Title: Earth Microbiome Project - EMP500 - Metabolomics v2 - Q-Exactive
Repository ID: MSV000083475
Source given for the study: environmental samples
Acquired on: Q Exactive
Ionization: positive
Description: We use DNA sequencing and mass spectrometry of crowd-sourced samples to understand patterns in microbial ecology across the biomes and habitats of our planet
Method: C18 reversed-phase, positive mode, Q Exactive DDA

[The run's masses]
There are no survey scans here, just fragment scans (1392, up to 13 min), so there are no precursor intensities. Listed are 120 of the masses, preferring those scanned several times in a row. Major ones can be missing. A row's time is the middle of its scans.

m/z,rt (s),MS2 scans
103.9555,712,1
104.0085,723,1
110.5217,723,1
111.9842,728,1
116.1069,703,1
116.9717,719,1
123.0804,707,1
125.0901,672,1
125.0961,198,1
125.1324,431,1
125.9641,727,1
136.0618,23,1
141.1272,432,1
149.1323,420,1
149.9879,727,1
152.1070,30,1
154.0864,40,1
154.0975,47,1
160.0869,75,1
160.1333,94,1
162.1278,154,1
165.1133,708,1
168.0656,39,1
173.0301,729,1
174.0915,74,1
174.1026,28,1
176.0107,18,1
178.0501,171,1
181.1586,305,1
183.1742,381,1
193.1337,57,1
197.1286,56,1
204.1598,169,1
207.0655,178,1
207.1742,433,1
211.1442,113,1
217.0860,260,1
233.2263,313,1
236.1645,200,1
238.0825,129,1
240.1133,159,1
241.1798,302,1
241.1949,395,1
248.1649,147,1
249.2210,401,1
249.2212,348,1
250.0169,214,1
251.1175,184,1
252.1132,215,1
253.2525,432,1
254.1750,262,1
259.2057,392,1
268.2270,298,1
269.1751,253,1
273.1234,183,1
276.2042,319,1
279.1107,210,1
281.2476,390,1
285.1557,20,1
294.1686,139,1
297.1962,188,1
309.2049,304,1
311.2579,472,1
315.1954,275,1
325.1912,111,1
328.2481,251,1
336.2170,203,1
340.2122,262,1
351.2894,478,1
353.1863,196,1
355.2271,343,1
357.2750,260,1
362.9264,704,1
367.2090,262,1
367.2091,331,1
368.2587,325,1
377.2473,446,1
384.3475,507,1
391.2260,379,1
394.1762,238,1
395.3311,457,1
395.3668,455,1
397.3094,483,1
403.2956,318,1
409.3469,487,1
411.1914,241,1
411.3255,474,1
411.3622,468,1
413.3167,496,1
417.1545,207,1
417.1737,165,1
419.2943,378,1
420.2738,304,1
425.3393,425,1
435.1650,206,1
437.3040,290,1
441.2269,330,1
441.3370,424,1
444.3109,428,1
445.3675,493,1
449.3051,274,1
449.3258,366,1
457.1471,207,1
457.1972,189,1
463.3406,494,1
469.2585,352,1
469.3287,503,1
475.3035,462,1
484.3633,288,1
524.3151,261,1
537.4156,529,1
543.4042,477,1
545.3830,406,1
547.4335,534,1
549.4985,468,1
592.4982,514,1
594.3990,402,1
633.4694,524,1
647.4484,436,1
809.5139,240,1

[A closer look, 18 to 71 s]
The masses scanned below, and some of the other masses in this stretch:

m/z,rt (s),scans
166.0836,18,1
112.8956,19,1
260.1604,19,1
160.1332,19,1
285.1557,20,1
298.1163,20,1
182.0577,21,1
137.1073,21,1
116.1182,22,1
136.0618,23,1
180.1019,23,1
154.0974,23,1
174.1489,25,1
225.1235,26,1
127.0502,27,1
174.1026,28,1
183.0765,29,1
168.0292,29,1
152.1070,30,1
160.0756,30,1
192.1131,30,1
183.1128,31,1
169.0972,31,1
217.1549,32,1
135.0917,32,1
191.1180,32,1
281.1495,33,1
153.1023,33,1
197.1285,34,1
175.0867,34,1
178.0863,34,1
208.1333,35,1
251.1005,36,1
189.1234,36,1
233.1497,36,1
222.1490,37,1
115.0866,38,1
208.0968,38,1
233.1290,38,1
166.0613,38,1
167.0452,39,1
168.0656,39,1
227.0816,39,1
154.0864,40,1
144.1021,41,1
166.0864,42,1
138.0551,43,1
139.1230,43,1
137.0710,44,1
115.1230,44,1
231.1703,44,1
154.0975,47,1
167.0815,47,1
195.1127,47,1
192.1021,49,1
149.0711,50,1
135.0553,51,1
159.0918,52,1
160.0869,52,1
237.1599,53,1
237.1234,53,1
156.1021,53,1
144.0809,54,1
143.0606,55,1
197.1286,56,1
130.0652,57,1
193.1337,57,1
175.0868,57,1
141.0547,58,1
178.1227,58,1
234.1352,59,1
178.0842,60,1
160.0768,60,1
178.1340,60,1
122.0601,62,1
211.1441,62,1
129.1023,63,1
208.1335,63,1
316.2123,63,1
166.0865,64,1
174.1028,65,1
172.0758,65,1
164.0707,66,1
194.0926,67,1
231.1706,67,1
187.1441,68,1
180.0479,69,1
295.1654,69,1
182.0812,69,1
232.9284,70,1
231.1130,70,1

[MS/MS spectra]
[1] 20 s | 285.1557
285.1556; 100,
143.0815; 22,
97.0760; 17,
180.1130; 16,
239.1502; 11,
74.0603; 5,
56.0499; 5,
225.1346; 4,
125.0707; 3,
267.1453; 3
Composition C12H21N4O4+; not identified further. Estimated probability 0.94. Class: Carboxylic acids and derivatives.
Assigned peaks:
- 285.1556 C12H21N4O4+ precursor
- 267.1453 C12H19N4O3+ (loss of H2O)
- 239.1502 C11H19N4O2+ (loss of CH2O2)
- 225.1346 C10H17N4O2+ (loss of C2H4O2)
- 180.1130 C9H14N3O+ (loss of C3H7NO3)
- 143.0815 C6H11N2O2+ (loss of C6H10N2O2)
- 125.0707 C6H9N2O+ (loss of C6H12N2O3)
- 97.0760 C5H9N2+ (loss of C7H12N2O4)
- 74.0603 C3H8NO+
- 56.0499 C3H6N+

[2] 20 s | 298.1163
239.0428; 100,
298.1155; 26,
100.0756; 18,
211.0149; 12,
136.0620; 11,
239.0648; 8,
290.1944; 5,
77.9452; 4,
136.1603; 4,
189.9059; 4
Composition C11H21KN3O4+; not identified further. This ion alone may not settle the call. Estimated probability 0.96.
Assigned peaks:
- 298.1155 C11H21KN3O4+ precursor
- 239.0428 C8H12KN2O4+ (loss of C3H9N)
- 100.0756 C5H10NO+ (loss of C6H11KN2O3)

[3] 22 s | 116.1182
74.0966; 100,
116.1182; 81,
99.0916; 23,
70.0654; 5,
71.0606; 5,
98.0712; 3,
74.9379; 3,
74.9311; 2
Ion C5H14N3+, likely [M+H]+ of C5H13N3; structure open. Estimated probability 0.94.
Chance of each structure for C5H13N3 [M+H]+:
- 1,1-diethylguanidine, CCN(CC)C(=N)N (0.13)
- 1-Amino-4-methylpiperazine, CN1CCN(N)CC1 (0.08)
- 1,1,3,3-Tetramethylguanidine, CN(C)C(=N)N(C)C (0.04)
- none of these (0.75)
Assigned peaks:
- 116.1182 C5H14N3+ precursor
- 99.0916 C5H11N2+ (loss of NH3)
- 74.0966 C4H12N+ (loss of CH2N2)
- 71.0606 C3H7N2+ (loss of C2H7N)
- 70.0654 C4H8N+ (loss of CH6N2)

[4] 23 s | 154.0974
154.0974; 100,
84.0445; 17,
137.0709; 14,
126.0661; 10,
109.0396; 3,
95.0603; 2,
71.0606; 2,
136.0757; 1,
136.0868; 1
Ion C7H12N3O+, likely [M+H]+ of C7H11N3O; structure open. Estimated probability 0.98.
Chance of each structure for C7H11N3O [M+H]+:
- 2-(ethylamino)-4-methyl-1H-pyrimidin-6-one, CCNc1nc(C)cc(=O)[nH]1 (0.23)
- none of these (0.77)
Assigned peaks:
- 154.0974 C7H12N3O+ precursor
- 137.0709 C7H9N2O+ (loss of NH3)
- 126.0661 C5H8N3O+ (loss of C2H4)
- 109.0396 C5H5N2O+ (loss of C2H7N)
- 95.0603 C5H7N2+ (loss of C2H5NO)
- 84.0445 C4H6NO+ (loss of C3H6N2)
- 71.0606 C3H7N2+ (loss of C4H5NO)

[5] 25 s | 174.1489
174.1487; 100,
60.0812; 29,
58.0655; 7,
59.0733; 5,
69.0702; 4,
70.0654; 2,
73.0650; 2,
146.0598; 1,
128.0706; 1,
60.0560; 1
Ion C9H20NO2+, likely [M+H]+ of C9H19NO2; structure open. Estimated probability 0.73. Class: Carboxylic acids and derivatives.
Chance of each structure for C9H19NO2 [M+H]+:
- 3-methyl-2-(trimethylammonio)pentanoate, CCC(C)C(C(=O)[O-])[N+](C)(C)C (0.18)
- [(1S)-1-carboxy-3-methylbutyl]-trimethylazanium, CC(C)CC(C(=O)[O-])[N+](C)(C)C (0.11)
- none of these (0.71)
Assigned peaks:
- 174.1487 C9H20NO2+ precursor
- 73.0650 C4H9O+ (loss of C5H11NO)
- 70.0654 C4H8N+ (loss of C5H12O2)
- 69.0702 C5H9+ (loss of C4H11NO2)
- 60.0812 C3H10N+ (loss of C6H10O2)
- 58.0655 C3H8N+ (loss of C6H12O2)

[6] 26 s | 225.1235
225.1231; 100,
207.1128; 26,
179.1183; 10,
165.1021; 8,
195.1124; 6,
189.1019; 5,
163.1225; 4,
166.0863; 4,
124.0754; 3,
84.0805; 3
Ion C11H17N2O3+, likely [M+H]+ of C11H16N2O3; structure open. Estimated probability 0.89.
Assigned peaks:
- 225.1231 C11H17N2O3+ precursor
- 207.1128 C11H15N2O2+ (loss of H2O)
- 195.1124 C10H15N2O2+ (loss of CH2O)
- 189.1019 C11H13N2O+ (loss of 2 H2O)
- 179.1183 C10H15N2O+ (loss of CH2O2)
- 166.0863 C9H12NO2+ (loss of C2H5NO)
- 165.1021 C9H13N2O+ (loss of C2H4O2)
- 163.1225 C10H15N2+ (loss of CH2O3)
- 124.0754 C7H10NO+ (loss of C4H7NO2)
- 84.0805 C5H10N+ (loss of C6H7NO3)

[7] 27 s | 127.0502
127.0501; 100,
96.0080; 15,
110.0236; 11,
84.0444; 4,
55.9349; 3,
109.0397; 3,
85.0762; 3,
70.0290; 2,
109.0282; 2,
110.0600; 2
Ion C5H7N2O2+, likely [M+H]+ of C5H6N2O2; structure open. Estimated probability 0.95.
Assigned peaks:
- 127.0501 C5H7N2O2+ precursor
- 110.0236 C5H4NO2+ (loss of NH3)
- 109.0397 C5H5N2O+ (loss of H2O)
- 96.0080 C4H2NO2+ (loss of CH5N)
- 84.0444 C4H6NO+ (loss of HNCO)
- 70.0290 C3H4NO+ (loss of C2H3NO)

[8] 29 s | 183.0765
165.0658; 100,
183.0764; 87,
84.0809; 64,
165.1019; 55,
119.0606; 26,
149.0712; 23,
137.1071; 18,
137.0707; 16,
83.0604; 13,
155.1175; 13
Composition C8H11N2O3+; not identified further. Estimated probability 0.97.
Chance of each structure for C8H10N2O3 [M+H]+:
- 4-(dimethylamino)-2-nitrophenol, CN(C)c1ccc(O)c([N+](=O)[O-])c1 (0.06)
- 2-(2-nitroanilino)ethanol, O=[N+]([O-])c1ccccc1NCCO (0.05)
- 4-methoxy-N-methyl-2-nitroaniline, CNc1ccc(OC)cc1[N+](=O)[O-] (0.05)
- none of these (0.84)
Assigned peaks:
- 183.0764 C8H11N2O3+ precursor
- 165.0658 C8H9N2O2+ (loss of H2O)
- 137.0707 C7H9N2O+ (loss of CH2O2)
- 119.0606 C7H7N2+ (loss of CH2O2 + H2O)
- 84.0809 C5H10N+ (loss of C3HNO3)
- 83.0604 C4H7N2+ (loss of C4H4O3)

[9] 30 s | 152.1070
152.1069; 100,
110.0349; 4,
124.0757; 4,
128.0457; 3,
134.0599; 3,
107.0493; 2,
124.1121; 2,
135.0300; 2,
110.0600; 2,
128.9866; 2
Ion formula probably C9H14NO+.

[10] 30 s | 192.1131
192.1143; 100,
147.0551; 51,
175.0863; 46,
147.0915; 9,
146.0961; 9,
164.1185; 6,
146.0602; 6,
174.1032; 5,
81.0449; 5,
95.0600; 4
Ion C10H14N3O+, likely [M+H]+ of C10H13N3O; structure open. Estimated probability 0.79.
Assigned peaks:
- 192.1143 C10H14N3O+ precursor
- 175.0863 C10H11N2O+ (loss of NH3)
- 174.1032 C10H12N3+ (loss of H2O)
- 164.1185 C9H14N3+ (loss of CO)
- 147.0915 C9H11N2+ (loss of CH3NO)
- 147.0551 C8H7N2O+ (loss of C2H7N)
- 146.0602 C9H8NO+ (loss of CH6N2)
- 95.0600 C5H7N2+ (loss of C5H7NO)
- 81.0449 C4H5N2+ (loss of C6H9NO)

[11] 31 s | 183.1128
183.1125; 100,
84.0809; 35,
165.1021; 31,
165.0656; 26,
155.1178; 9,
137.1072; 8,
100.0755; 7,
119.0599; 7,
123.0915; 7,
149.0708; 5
Composition C9H15N2O2+; not identified further. Estimated probability 0.94.
Assigned peaks:
- 183.1125 C9H15N2O2+ precursor
- 165.1021 C9H13N2O+ (loss of H2O)
- 155.1178 C8H15N2O+ (loss of CO)
- 149.0708 C8H9N2O+
- 137.1072 C8H13N2+ (loss of CH2O2)
- 123.0915 C7H11N2+ (loss of C2H4O2)
- 119.0599 C7H7N2+
- 100.0755 C5H10NO+ (loss of C4H5NO)
- 84.0809 C5H10N+ (loss of C4H5NO2)

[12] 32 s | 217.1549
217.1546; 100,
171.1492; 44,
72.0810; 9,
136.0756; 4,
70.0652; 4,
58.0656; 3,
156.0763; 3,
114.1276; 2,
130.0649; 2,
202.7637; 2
Ion C10H21N2O3+, likely [M+H]+ of C10H20N2O3; structure open. Estimated probability 0.90. Class: Carboxylic acids and derivatives.
Chance of each structure for C10H20N2O3 [M+H]+:
- Valylvaline, CC(C)C(N)C(=O)NC(C(=O)O)C(C)C (0.09)
- 2-[[2-(ethylamino)-2-oxoethyl]amino]-4-methylpentanoic acid, CCNC(=O)CNC(CC(C)C)C(=O)O (0.05)
- none of these (0.86)
Assigned peaks:
- 217.1546 C10H21N2O3+ precursor
- 171.1492 C9H19N2O+ (loss of CH2O2)
- 136.0756 C8H10NO+
- 114.1276 C7H16N+ (loss of C3H5NO3)
- 72.0810 C4H10N+ (loss of C6H11NO3)
- 70.0652 C4H8N+ (loss of C6H13NO3)
- 58.0656 C3H8N+ (loss of C7H13NO3)

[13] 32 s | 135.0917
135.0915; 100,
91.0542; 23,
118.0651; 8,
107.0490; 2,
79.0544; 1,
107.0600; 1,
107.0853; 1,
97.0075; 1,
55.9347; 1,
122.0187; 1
Ion formula probably C8H11N2+. This ion alone may not settle the call. Estimated probability 0.89.
Assigned peaks:
- 135.0915 C8H11N2+ precursor
- 118.0651 C8H8N+ (loss of NH3)
- 91.0542 C7H7+ (loss of CH4N2)
- 79.0544 C6H7+ (loss of C2H4N2)

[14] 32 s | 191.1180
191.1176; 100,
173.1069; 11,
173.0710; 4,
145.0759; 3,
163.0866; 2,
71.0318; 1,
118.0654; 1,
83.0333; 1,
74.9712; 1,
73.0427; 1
Ion C11H15N2O+, likely [M+H]+ of C11H14N2O; structure open. Estimated probability 0.90.
Assigned peaks:
- 191.1176 C11H15N2O+ precursor
- 173.1069 C11H13N2+ (loss of H2O)
- 163.0866 C9H11N2O+ (loss of C2H4)
- 145.0759 C9H9N2+ (loss of C2H6O)
- 118.0654 C8H8N+ (loss of C3H7NO)

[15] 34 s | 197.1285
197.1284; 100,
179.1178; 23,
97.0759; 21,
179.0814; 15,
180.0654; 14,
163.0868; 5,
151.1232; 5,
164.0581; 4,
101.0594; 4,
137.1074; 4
Composition C10H17N2O2+; not identified further. Estimated probability 0.93.
Assigned peaks:
- 197.1284 C10H17N2O2+ precursor
- 179.1178 C10H15N2O+ (loss of H2O)
- 163.0868 C9H11N2O+
- 151.1232 C9H15N2+ (loss of CH2O2)
- 137.1074 C8H13N2+ (loss of C2H4O2)
- 101.0594 C5H9O2+ (loss of C5H8N2)
- 97.0759 C5H9N2+ (loss of C5H8O2)

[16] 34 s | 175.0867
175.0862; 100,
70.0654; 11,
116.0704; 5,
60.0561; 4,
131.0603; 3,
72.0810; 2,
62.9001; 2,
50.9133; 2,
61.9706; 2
Comes out with scan 10, and the two masses fit one molecule, C10H13N3O, as [M+H]+ there and [M+H-NH3]+ here. So this ion is probably C10H11N2O+.

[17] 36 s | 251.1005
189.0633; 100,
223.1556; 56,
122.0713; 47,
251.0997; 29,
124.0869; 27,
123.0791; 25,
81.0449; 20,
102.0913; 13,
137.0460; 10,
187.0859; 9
Ion formula probably C10H16N2NaO4+. This ion alone may not settle the call.

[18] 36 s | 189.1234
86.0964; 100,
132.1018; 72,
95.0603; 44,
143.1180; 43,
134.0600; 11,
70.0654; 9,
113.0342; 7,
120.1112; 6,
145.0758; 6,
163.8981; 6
Ion C8H17N2O3+, likely [M+H]+ of C8H16N2O3; structure open. Estimated probability 0.93. Class: Carboxylic acids and derivatives.
Chance of each structure for C8H16N2O3 [M+H]+:
- Gly-Ile, CCC(C)C(NC(=O)CN)C(=O)O (0.15)
- Gly-Leu, CC(C)CC(NC(=O)CN)C(=O)O (0.12)
- none of these (0.73)
Assigned peaks:
- 143.1180 C7H15N2O+ (loss of CH2O2)
- 132.1018 C6H14NO2+ (loss of C2H3NO)
- 95.0603 C5H7N2+
- 86.0964 C5H12N+ (loss of C3H5NO3)
- 70.0654 C4H8N+ (loss of C4H9NO3)

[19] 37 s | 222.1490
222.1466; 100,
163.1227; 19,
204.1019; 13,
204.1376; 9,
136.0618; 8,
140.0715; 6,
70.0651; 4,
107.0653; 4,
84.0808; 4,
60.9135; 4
Mass differences fit H2O to 204.1376. Low-mass fragments fit 163.1227 C10H15N2+, 84.0808 C5H10N+, 70.0651 C4H8N+.

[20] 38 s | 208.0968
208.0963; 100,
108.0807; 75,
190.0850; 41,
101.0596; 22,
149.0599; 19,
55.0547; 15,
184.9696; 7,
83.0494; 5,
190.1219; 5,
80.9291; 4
Ion C11H14NO3+, likely [M+H]+ of C11H13NO3; structure open. Estimated probability 0.95.
Chance of each structure for C11H13NO3 [M+H]+:
- 3-[N-(4-methylphenyl)carbamoyl]propanoic acid, Cc1ccc(NC(=O)CCC(=O)O)cc1 (0.11)
- none of these (0.89)
Assigned peaks:
- 208.0963 C11H14NO3+ precursor
- 149.0599 C9H9O2+ (loss of C2H5NO)
- 108.0807 C7H10N+ (loss of C4H4O3)
- 101.0596 C5H9O2+ (loss of C6H5NO)
- 83.0494 C5H7O+ (loss of C6H7NO2)
- 55.0547 C4H7+ (loss of C7H7NO3)

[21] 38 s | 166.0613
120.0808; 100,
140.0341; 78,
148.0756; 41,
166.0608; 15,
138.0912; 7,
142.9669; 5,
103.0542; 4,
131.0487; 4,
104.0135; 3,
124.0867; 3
No annotation.

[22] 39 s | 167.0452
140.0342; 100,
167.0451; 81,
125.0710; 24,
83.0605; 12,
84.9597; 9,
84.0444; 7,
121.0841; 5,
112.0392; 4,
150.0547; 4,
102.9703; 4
Ion C7H7N2O3+, likely [M+H]+ of C7H6N2O3; structure open. Estimated probability 0.94. Class: Pyridines and derivatives.
Chance of each structure for C7H6N2O3 [M+H]+:
- 6-carbamoylpyridine-2-carboxylic acid, NC(=O)c1cccc(C(=O)O)n1 (0.12)
- 2-carbamoylpyridine-4-carboxylic acid, NC(=O)c1cc(C(=O)O)ccn1 (0.08)
- none of these (0.80)
Assigned peaks:
- 167.0451 C7H7N2O3+ precursor
- 140.0342 C6H6NO3+ (loss of HCN)
- 84.0444 C4H6NO+ (loss of C3HNO2)
- 83.0605 C4H7N2+ (loss of C3O3)

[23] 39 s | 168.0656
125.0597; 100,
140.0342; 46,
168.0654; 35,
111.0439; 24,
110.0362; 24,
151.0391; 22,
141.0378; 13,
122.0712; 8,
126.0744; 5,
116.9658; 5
Ion C8H10NO3+, likely [M+H]+ of C8H9NO3; structure open. Estimated probability 0.93. Class: Phenols.
Chance of each structure for C8H9NO3 [M+H]+:
- 4-Hydroxy-3-methoxybenzamide, COc1cc(C(N)=O)ccc1O (0.51)
- 3-hydroxy-4-methoxybenzamide, COc1ccc(C(N)=O)cc1O (0.14)
- none of these (0.35)
Assigned peaks:
- 168.0654 C8H10NO3+ precursor
- 151.0391 C8H7O3+ (loss of NH3)
- 140.0342 C6H6NO3+ (loss of C2H4)
- 125.0597 C7H9O2+ (loss of HNCO)
- 111.0439 C6H7O2+ (loss of C2H3NO)
- 110.0362 C6H6O2+•

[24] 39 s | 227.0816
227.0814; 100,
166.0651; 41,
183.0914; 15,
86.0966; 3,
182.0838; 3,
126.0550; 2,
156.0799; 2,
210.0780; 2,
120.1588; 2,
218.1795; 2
Ion C13H11N2O2+, likely [M+H]+ of C13H10N2O2; structure open. Estimated probability 0.84.
Assigned peaks:
- 227.0814 C13H11N2O2+ precursor
- 183.0914 C12H11N2+ (loss of CO2)
- 166.0651 C12H8N+ (loss of CH3NO2)

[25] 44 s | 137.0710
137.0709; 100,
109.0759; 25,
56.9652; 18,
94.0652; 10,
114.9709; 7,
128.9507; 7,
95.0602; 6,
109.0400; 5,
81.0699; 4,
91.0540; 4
Composition C7H9N2O+; not identified further.

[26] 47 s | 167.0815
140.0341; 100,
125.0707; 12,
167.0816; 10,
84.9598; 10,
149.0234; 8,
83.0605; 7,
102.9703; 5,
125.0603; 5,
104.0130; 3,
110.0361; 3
Ion formula probably C8H11N2O2+.

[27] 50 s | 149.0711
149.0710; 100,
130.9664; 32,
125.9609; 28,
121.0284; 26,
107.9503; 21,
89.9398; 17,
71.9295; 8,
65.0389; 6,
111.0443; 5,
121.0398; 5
Ion formula probably C8H9N2O+. This ion alone may not settle the call.

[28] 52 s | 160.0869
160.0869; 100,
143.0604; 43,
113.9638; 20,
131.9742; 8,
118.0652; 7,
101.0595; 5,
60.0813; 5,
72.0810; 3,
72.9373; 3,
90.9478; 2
Ion C9H10N3+, likely [M+H]+ of C9H9N3; structure open. Estimated probability 0.94.
Chance of each structure for C9H9N3 [M+H]+:
- 1H-indole-3-carboximidamide, N=C(N)c1c[nH]c2ccccc12 (0.27)
- none of these (0.73)
Assigned peaks:
- 160.0869 C9H10N3+ precursor
- 143.0604 C9H7N2+ (loss of NH3)
- 118.0652 C8H8N+ (loss of CH2N2)

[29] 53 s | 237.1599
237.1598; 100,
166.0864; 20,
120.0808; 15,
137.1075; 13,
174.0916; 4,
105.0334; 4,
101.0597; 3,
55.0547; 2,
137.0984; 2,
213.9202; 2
Composition C13H21N2O2+; not identified further. Estimated probability 0.98.
Assigned peaks:
- 237.1598 C13H21N2O2+ precursor
- 174.0916 C11H12NO+
- 166.0864 C9H12NO2+ (loss of C4H9N)
- 137.1075 C8H13N2+ (loss of C5H8O2)
- 120.0808 C8H10N+ (loss of C5H11NO2)
- 105.0334 C7H5O+ (loss of C6H16N2O)
- 101.0597 C5H9O2+ (loss of C8H12N2)
- 55.0547 C4H7+ (loss of C9H14N2O2)

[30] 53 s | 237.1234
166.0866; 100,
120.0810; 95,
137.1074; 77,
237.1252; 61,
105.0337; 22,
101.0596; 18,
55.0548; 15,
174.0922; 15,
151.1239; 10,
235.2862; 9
Ion C12H17N2O3+, likely [M+H]+ of C12H16N2O3; structure open. Estimated probability 0.96.
Assigned peaks:
- 237.1252 C12H17N2O3+ precursor
- 174.0922 C11H12NO+ (loss of CH5NO2)
- 166.0866 C9H12NO2+ (loss of C3H5NO)
- 151.1239 C9H15N2+ (loss of C3H2O3)
- 137.1074 C8H13N2+ (loss of C4H4O3)
- 120.0810 C8H10N+ (loss of C4H7NO3)
- 105.0337 C7H5O+ (loss of C5H12N2O2)
- 101.0596 C5H9O2+ (loss of C7H8N2O)
- 55.0548 C4H7+ (loss of C8H10N2O3)

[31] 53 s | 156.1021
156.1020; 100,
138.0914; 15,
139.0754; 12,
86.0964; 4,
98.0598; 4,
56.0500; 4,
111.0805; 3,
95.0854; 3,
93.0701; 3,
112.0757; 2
Composition C8H14NO2+; not identified further. Estimated probability 1.00.
Assigned peaks:
- 156.1020 C8H14NO2+ precursor
- 139.0754 C8H11O2+ (loss of NH3)
- 138.0914 C8H12NO+ (loss of H2O)
- 112.0757 C6H10NO+ (loss of C2H4O)
- 111.0805 C7H11O+ (loss of CH3NO)
- 98.0598 C5H8NO+ (loss of C3H6O)
- 95.0854 C7H11+ (loss of CH3NO2)
- 93.0701 C7H9+ (loss of CH5NO2)
- 86.0964 C5H12N+ (loss of C3H2O2)
- 56.0500 C3H6N+ (loss of C5H8O2)

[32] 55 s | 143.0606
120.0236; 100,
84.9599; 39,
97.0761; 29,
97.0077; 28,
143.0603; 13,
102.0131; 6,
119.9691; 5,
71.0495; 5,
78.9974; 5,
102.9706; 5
Appears at about the same time as scan 28, and the two masses fit one molecule, C9H9N3, as [M+H]+ there and [M+H-NH3]+ here. Going by this scan only: No confident match or formula.

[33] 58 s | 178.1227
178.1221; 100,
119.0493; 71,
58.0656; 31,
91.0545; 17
Composition C11H16NO+; not identified further. Estimated probability 1.00. Class: Benzene and substituted derivatives.
Chance of each structure for C11H16NO [M]+:
- (3-formylphenyl)methyl-trimethylazanium, C[N+](C)(C)Cc1cccc(C=O)c1 (0.34)
- (2-formylphenyl)methyl-trimethylazanium, C[N+](C)(C)Cc1ccccc1C=O (0.27)
- trimethyl(phenacyl)azanium, C[N+](C)(C)CC(=O)c1ccccc1 (0.16)
- (4-formylphenyl)methyl-trimethylazanium, C[N+](C)(C)Cc1ccc(C=O)cc1 (0.04)
- none of these (0.19)
Assigned peaks:
- 178.1221 C11H16NO+ precursor
- 119.0493 C8H7O+ (loss of C3H9N)
- 91.0545 C7H7+ (loss of C4H9NO)
- 58.0656 C3H8N+ (loss of C8H8O)

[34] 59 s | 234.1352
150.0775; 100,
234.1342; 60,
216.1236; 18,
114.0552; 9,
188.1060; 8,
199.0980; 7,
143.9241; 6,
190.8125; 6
Ion C11H16N5O+, likely [M+H]+ of C11H15N5O; structure open. Estimated probability 0.96. Class: Imidazopyrimidines.
Assigned peaks:
- 234.1342 C11H16N5O+ precursor
- 216.1236 C11H14N5+ (loss of H2O)
- 199.0980 C11H11N4+ (loss of H2O + NH3)
- 150.0775 C6H8N5+ (loss of C5H8O)

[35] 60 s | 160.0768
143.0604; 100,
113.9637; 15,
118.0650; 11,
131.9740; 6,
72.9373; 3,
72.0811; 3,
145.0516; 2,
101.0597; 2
Low-mass fragments fit 118.0650 C8H8N+.

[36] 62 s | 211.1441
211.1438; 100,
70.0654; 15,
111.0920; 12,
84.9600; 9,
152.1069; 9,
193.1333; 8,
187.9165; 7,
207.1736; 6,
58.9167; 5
Ion C11H19N2O2+, likely [M+H]+ of C11H18N2O2; structure open. Estimated probability 0.96. Class: Carboxylic acids and derivatives.
Chance of each structure for C11H18N2O2 [M+H]+:
- Cyclo(proline-leucine), CC(C)CC1NC(=O)C2CCCN2C1=O (0.10)
- none of these (0.90)
Assigned peaks:
- 211.1438 C11H19N2O2+ precursor
- 193.1333 C11H17N2O+ (loss of H2O)
- 152.1069 C9H14NO+ (loss of C2H5NO)
- 111.0920 C6H11N2+ (loss of C5H8O2)
- 70.0654 C4H8N+ (loss of C7H11NO2)

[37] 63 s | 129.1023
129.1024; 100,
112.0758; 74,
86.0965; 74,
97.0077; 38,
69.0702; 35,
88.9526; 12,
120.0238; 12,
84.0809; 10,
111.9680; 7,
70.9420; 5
Ion C6H13N2O+, likely [M+H]+ of C6H12N2O; structure open. Estimated probability 0.76.
Chance of each structure for C6H12N2O [M+H]+:
- 5-isocyanatopentan-1-amine, NCCCCCN=C=O (0.10)
- none of these (0.90)
Assigned peaks:
- 129.1024 C6H13N2O+ precursor
- 112.0758 C6H10NO+ (loss of NH3)
- 86.0965 C5H12N+ (loss of HNCO)
- 84.0809 C5H10N+ (loss of CH3NO)
- 69.0702 C5H9+ (loss of CH4N2O)

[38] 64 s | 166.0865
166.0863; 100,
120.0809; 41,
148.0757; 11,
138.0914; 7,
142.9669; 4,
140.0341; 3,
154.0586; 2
Ion C9H12NO2+, likely [M+H]+ of C9H11NO2; structure open. Estimated probability 0.97.
Chance of each structure for C9H11NO2 [M+H]+:
- Atrolactamide, CC(O)(C(N)=O)c1ccccc1 (0.14)
- none of these (0.86)
Assigned peaks:
- 166.0863 C9H12NO2+ precursor
- 148.0757 C9H10NO+ (loss of H2O)
- 138.0914 C8H12NO+ (loss of CO)
- 120.0809 C8H10N+ (loss of CH2O2)

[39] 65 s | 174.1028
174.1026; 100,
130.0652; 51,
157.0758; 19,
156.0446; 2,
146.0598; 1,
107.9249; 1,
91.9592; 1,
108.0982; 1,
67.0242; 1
Ion C10H12N3+, likely [M+H]+ of C10H11N3; structure open. Estimated probability 0.75.
Assigned peaks:
- 174.1026 C10H12N3+ precursor
- 157.0758 C10H9N2+ (loss of NH3)
- 130.0652 C9H8N+ (loss of CH4N2)

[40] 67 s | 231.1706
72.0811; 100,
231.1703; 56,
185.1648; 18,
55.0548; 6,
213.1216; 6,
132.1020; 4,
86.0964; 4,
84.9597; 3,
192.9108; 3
Ion C11H23N2O3+, likely [M+H]+ of C11H22N2O3; structure open. Estimated probability 0.99. Class: Carboxylic acids and derivatives.
Chance of each structure for C11H22N2O3 [M+H]+:
- Valylleucine, CC(C)CC(NC(=O)C(N)C(C)C)C(=O)O (0.08)
- ValylIsoleucine, CCC(C)C(NC(=O)C(N)C(C)C)C(=O)O (0.05)
- none of these (0.87)
Assigned peaks:
- 231.1703 C11H23N2O3+ precursor
- 185.1648 C10H21N2O+ (loss of CH2O2)
- 132.1020 C6H14NO2+ (loss of C5H9NO)
- 86.0964 C5H12N+ (loss of C6H11NO3)
- 72.0811 C4H10N+ (loss of C7H13NO3)
- 55.0548 C4H7+ (loss of C7H16N2O3)

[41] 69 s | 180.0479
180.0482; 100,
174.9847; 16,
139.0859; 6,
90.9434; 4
Ion formula probably C9H10NOS+.

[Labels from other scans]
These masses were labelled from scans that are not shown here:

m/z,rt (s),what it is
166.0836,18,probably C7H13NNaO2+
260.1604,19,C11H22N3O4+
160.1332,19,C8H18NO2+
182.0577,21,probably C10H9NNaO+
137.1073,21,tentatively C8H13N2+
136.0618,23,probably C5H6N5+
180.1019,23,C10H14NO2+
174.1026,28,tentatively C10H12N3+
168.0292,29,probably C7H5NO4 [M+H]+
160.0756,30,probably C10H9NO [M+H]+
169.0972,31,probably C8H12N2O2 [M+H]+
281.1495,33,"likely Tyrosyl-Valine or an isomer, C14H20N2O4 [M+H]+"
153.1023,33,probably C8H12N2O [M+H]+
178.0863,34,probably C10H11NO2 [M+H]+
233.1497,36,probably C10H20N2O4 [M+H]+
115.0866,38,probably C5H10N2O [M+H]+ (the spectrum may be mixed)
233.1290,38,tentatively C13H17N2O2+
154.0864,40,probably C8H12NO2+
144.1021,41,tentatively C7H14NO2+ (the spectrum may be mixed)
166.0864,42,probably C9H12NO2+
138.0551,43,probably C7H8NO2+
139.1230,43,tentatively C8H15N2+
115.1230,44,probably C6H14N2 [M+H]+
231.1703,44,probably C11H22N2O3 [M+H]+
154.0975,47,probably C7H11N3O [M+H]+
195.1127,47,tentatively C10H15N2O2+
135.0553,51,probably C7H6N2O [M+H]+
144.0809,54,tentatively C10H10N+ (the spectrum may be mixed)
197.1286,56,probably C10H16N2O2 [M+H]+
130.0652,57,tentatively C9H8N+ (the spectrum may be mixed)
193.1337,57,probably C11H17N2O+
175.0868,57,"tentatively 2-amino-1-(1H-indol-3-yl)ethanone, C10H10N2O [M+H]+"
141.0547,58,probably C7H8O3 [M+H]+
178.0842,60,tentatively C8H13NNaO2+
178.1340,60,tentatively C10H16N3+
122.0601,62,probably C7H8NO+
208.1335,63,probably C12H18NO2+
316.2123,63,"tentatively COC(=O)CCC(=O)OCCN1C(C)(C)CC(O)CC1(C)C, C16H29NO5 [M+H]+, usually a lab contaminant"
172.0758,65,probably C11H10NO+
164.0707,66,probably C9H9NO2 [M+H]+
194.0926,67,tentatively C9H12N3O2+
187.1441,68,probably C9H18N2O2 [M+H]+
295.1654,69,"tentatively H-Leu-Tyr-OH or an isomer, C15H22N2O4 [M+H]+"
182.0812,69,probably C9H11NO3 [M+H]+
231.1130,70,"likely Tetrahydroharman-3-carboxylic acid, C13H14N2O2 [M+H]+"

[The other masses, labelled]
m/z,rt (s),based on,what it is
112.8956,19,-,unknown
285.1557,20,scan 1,C12H21N4O4+
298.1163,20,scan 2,probably C11H21KN3O4+
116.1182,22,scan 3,probably C5H13N3 [M+H]+
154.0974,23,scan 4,probably C7H11N3O [M+H]+
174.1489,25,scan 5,probably C9H19NO2 [M+H]+
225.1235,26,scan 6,probably C11H16N2O3 [M+H]+
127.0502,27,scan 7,probably C5H6N2O2 [M+H]+
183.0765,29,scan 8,C8H11N2O3+
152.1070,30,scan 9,tentatively C9H14NO+
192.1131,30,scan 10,probably C10H13N3O [M+H]+
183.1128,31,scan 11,C9H15N2O2+
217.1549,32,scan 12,probably C10H20N2O3 [M+H]+
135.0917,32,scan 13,tentatively C8H11N2+
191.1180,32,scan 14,probably C11H14N2O [M+H]+
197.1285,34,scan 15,C10H17N2O2+
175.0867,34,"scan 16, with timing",probably [M+H-NH3]+ of the molecule that gives 192.1131 (C10H13N3O)
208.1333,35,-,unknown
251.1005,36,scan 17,tentatively C10H16N2NaO4+
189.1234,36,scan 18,probably C8H16N2O3 [M+H]+
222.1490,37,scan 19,unknown
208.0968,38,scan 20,probably C11H13NO3 [M+H]+
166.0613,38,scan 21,unknown
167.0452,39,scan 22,probably C7H6N2O3 [M+H]+
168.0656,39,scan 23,probably C8H9NO3 [M+H]+
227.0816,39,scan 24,probably C13H10N2O2 [M+H]+
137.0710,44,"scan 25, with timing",probably [M+H-NH3]+ of the molecule that gives 154.0975 (C7H11N3O)
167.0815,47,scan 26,tentatively C8H11N2O2+
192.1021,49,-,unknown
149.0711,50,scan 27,tentatively C8H9N2O+
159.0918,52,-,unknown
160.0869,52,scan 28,probably C9H9N3 [M+H]+
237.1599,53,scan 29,C13H21N2O2+
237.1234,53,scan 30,probably C12H16N2O3 [M+H]+
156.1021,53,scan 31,C8H14NO2+
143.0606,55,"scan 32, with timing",probably [M+H-NH3]+ of the molecule that gives 160.0869 (C9H9N3)
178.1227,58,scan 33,C11H16NO+
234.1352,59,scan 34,probably C11H15N5O [M+H]+
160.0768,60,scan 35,unknown
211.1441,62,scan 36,probably C11H18N2O2 [M+H]+
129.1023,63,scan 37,probably C6H12N2O [M+H]+
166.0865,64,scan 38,probably C9H11NO2 [M+H]+
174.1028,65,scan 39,probably C10H11N3 [M+H]+
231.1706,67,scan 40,probably C11H22N2O3 [M+H]+
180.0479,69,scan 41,tentatively C9H10NOS+
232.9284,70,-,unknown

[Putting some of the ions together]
- At 30 s, 2 masses probably come from one molecule, C10H13N3O: 192.1131 [M+H]+ and 175.0867 [M+H-NH3]+.
- At 47 s, 2 masses probably come from one molecule, C7H11N3O: 154.0975 [M+H]+ and 137.0710 [M+H-NH3]+.
- At 52 s, 2 masses probably come from one molecule, C9H9N3: 160.0869 [M+H]+ and 143.0606 [M+H-NH3]+.